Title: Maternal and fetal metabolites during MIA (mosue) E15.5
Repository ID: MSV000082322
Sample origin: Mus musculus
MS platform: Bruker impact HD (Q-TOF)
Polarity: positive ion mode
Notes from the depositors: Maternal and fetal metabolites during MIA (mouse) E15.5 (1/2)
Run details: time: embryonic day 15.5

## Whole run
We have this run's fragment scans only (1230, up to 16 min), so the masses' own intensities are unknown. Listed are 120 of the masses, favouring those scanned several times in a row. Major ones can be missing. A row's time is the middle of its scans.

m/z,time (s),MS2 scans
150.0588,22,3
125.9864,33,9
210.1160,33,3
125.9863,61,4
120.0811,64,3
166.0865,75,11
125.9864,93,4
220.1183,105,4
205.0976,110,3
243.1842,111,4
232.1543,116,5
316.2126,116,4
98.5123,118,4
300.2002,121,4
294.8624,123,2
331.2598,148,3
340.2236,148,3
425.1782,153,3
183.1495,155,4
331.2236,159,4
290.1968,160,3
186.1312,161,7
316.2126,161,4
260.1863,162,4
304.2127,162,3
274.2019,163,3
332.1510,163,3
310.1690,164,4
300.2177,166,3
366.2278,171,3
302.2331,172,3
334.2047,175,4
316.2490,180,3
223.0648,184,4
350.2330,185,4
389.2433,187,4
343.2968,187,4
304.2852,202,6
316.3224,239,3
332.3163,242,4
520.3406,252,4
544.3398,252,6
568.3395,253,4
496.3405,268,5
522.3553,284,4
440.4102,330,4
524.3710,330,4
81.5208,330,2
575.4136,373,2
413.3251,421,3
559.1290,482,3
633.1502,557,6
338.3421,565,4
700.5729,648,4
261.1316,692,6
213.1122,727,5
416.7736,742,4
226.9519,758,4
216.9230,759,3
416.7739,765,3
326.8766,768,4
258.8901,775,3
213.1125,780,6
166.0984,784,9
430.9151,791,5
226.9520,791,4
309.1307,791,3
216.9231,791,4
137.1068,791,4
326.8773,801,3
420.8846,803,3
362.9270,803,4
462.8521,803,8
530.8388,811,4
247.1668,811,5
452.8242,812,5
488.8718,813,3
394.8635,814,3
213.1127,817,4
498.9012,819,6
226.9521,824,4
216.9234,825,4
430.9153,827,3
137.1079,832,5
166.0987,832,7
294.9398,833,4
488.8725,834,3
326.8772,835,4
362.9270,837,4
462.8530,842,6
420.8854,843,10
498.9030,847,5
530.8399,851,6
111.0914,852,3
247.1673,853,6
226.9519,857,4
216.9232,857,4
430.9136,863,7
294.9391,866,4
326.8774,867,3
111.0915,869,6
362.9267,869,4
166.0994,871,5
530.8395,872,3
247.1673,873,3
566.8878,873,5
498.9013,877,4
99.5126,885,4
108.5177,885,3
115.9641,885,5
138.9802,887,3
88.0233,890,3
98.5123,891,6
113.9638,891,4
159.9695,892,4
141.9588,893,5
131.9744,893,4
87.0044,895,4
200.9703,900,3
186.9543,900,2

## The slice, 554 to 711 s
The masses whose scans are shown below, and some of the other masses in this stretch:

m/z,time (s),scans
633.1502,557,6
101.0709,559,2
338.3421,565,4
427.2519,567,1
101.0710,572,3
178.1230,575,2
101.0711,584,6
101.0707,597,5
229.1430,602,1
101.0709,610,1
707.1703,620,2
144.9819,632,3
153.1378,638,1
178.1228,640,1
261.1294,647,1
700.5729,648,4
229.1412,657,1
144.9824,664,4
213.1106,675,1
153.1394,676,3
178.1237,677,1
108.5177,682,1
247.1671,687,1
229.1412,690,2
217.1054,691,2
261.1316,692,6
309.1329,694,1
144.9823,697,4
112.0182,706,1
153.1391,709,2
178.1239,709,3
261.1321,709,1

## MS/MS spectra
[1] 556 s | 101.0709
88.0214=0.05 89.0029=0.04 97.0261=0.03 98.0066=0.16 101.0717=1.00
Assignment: The ion is C4H9N2O+. This scan alone may not settle the call.

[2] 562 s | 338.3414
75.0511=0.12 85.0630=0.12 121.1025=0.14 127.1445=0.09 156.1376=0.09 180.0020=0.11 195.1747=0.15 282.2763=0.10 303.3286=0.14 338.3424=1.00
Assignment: Ion C22H44NO+, likely [M+H]+ of C22H43NO; structure open.

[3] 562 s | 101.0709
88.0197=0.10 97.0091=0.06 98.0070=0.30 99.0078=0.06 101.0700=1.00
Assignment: The ion is C4H9N2O+. This scan alone may not settle the call.

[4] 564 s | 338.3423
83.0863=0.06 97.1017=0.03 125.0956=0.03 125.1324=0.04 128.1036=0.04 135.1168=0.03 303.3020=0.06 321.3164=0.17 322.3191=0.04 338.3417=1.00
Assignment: The ion is C22H44NO+. This scan alone may not settle the call.

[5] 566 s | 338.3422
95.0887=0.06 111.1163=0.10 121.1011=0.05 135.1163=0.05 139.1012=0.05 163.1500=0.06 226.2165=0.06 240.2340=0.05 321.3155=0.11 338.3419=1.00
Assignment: Tentatively the lipid FA 22:1 amide (C22H43NO, [M+H]+).

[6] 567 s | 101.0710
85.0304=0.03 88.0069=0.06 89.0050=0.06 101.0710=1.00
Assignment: Ion C4H9N2O+, likely [M+H]+ of C4H8N2O; structure open.

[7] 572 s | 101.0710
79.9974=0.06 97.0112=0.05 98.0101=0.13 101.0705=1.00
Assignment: Tentative composition C4H9N2O+.

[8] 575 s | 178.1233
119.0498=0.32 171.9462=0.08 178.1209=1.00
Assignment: Tentative composition C11H16NO+. This scan alone may not settle the call.

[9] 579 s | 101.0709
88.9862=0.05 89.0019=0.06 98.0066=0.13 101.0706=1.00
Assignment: Ion C4H9N2O+, likely [M+H]+ of C4H8N2O; structure open.

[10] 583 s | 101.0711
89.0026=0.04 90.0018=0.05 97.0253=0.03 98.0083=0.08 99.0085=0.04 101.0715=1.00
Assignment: The ion is C4H9N2O+. This scan alone may not settle the call.

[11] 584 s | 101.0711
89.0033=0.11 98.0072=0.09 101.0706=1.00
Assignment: The ion is C4H9N2O+. This scan alone may not settle the call.

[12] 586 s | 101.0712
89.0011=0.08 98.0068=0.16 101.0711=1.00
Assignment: The ion is C4H9N2O+. This scan alone may not settle the call.

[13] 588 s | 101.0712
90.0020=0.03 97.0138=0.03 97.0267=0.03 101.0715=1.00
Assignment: Tentative composition C4H9N2O+.

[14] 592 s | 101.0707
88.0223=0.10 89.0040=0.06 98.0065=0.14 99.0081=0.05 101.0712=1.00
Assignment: The ion is C4H9N2O+. This scan alone may not settle the call.

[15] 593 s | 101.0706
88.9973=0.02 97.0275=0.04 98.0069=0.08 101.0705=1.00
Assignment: The ion is C4H9N2O+. This scan alone may not settle the call.

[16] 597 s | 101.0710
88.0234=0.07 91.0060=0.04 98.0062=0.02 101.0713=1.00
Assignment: Ion C4H9N2O+, likely [M+H]+ of C4H8N2O; structure open.

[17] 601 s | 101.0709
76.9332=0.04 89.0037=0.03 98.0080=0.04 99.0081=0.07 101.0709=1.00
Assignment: Tentative composition C4H9N2O+. This scan alone may not settle the call.

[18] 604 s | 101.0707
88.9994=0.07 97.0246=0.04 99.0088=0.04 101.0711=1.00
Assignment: Tentative composition C4H9N2O+. This scan alone may not settle the call.

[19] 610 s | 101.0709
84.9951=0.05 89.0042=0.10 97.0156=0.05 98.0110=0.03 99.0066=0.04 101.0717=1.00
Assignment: Tentative composition C4H9N2O+.

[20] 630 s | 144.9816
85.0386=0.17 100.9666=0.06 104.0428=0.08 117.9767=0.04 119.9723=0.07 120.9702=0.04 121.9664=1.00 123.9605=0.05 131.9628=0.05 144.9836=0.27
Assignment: Reads as inorganic or metal-containing ion. This scan alone may not settle the call. Confidence 0.76.

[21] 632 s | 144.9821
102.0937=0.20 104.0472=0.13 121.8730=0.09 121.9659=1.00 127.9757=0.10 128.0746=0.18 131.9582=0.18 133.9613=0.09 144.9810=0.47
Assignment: Reads as inorganic or metal-containing ion. This scan alone may not settle the call. Confidence 0.70.

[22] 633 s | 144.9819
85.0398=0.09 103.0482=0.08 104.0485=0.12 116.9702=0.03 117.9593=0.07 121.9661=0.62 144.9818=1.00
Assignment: Reads as inorganic or metal-containing ion. Confidence 0.80.

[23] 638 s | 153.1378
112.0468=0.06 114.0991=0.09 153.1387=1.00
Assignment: Tentative composition C9H17N2+. This scan alone may not settle the call.

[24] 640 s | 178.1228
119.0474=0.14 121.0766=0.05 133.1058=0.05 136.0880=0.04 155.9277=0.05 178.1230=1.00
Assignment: Tentative composition C11H16NO+. This scan alone may not settle the call.

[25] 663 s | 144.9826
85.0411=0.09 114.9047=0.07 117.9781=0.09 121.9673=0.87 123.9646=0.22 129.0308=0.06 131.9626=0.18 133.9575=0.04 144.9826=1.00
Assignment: Reads as inorganic or metal-containing ion. Confidence 0.80.

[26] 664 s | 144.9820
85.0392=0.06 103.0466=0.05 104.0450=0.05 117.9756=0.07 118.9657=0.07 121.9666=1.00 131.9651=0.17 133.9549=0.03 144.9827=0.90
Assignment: Reads as inorganic or metal-containing ion. Confidence 0.80.

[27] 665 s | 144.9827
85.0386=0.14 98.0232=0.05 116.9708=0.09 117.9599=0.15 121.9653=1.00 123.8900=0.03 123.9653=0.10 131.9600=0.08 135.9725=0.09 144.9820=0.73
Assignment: Reads as inorganic or metal-containing ion. This scan alone may not settle the call. Confidence 0.74.

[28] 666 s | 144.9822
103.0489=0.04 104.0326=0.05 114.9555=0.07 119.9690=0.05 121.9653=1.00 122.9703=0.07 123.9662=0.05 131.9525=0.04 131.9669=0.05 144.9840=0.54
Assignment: Reads as inorganic or metal-containing ion. Confidence 0.80.

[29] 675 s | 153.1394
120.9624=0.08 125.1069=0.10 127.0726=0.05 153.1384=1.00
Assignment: Tentative composition C9H17N2+. This scan alone may not settle the call.

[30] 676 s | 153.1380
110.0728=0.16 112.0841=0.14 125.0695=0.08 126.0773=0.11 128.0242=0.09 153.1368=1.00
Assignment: Tentative composition C9H17N2+. This scan alone may not settle the call.

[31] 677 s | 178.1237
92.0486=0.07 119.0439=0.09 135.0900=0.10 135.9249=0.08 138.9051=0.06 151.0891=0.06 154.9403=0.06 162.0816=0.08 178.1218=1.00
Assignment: Tentative composition C11H16NO+. This scan alone may not settle the call.

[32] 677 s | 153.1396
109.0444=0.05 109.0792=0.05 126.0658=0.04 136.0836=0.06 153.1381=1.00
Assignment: Tentative composition C9H17N2+. This scan alone may not settle the call.

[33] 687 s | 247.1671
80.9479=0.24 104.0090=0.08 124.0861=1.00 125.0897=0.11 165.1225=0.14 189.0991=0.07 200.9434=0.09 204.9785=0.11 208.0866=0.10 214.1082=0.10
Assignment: Tentative composition C12H19N6+. This scan alone may not settle the call. Confidence 0.81.
Peak assignments:
- 124.0861: C6H10N3+ (loss of C6H9N3)

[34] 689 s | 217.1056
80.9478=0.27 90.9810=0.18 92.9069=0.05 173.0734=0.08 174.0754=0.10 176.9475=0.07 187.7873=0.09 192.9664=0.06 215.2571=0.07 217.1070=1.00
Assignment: Reads as inorganic or metal-containing ion. This scan alone may not settle the call. Confidence 0.78.

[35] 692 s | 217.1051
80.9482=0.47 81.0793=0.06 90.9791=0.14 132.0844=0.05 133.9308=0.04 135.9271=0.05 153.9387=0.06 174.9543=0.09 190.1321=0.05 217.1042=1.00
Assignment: Reads as inorganic or metal-containing ion. Confidence 0.80.

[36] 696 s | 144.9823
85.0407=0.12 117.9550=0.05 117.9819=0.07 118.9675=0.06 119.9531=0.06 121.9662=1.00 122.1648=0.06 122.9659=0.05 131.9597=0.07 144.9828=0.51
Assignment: Reads as inorganic or metal-containing ion. Confidence 0.80.

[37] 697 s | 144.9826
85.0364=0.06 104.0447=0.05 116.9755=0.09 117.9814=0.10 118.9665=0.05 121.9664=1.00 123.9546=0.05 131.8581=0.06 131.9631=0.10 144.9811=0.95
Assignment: Reads as inorganic or metal-containing ion. Confidence 0.80.

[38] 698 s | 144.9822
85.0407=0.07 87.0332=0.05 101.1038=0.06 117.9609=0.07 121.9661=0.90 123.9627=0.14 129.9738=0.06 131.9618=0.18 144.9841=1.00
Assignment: Reads as inorganic or metal-containing ion. Confidence 0.80.

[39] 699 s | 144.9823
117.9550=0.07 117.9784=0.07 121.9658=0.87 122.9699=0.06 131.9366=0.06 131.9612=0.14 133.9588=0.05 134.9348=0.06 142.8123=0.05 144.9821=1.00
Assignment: Reads as inorganic or metal-containing ion. Confidence 0.80.

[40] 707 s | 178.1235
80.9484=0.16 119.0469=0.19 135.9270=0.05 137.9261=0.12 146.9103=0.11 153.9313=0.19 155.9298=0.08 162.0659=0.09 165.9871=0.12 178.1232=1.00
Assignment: Tentative composition C11H16NO+. This scan alone may not settle the call.

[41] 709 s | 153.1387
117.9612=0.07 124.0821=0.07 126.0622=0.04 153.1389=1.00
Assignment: Tentative composition C9H17N2+. This scan alone may not settle the call.

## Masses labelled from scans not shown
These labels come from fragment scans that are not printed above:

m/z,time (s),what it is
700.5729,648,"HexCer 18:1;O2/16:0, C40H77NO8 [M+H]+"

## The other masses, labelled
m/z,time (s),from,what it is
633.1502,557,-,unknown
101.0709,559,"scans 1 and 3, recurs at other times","probably C4H9N2O+ (perhaps background, or a peak's tail)"
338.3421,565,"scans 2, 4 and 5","tentatively FA 22:1 amide, C22H43NO [M+H]+, usually a lab contaminant"
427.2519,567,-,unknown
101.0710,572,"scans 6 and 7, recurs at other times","probably C4H8N2O [M+H]+ (perhaps background, or a peak's tail)"
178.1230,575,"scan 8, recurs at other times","tentatively C11H16NO+ (perhaps background, or a peak's tail)"
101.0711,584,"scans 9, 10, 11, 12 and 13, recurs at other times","probably C4H8N2O [M+H]+ (perhaps background, or a peak's tail)"
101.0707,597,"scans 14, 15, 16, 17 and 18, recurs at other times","probably C4H8N2O [M+H]+ (perhaps background, or a peak's tail)"
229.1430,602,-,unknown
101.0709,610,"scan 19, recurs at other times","tentatively C4H9N2O+ (perhaps background, or a peak's tail)"
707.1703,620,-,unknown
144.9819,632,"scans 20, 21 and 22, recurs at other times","probably an inorganic or metal-containing ion (perhaps background, or a peak's tail)"
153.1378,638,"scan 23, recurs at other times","tentatively C9H17N2+ (perhaps background, or a peak's tail)"
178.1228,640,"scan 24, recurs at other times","tentatively C11H16NO+ (perhaps background, or a peak's tail)"
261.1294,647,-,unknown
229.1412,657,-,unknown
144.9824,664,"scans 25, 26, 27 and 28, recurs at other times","probably an inorganic or metal-containing ion (perhaps background, or a peak's tail)"
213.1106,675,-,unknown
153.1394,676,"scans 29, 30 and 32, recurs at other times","tentatively C9H17N2+ (perhaps background, or a peak's tail)"
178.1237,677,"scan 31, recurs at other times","tentatively C11H16NO+ (perhaps background, or a peak's tail)"
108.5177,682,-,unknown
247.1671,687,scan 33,tentatively C12H19N6+
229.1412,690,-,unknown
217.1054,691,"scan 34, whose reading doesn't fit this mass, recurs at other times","unknown (perhaps background, or a peak's tail)"
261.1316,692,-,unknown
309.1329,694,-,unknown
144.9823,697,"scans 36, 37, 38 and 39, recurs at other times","probably an inorganic or metal-containing ion (perhaps background, or a peak's tail)"
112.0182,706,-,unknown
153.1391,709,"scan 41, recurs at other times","tentatively C9H17N2+ (perhaps background, or a peak's tail)"
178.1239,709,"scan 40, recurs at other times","tentatively C11H16NO+ (perhaps background, or a peak's tail)"
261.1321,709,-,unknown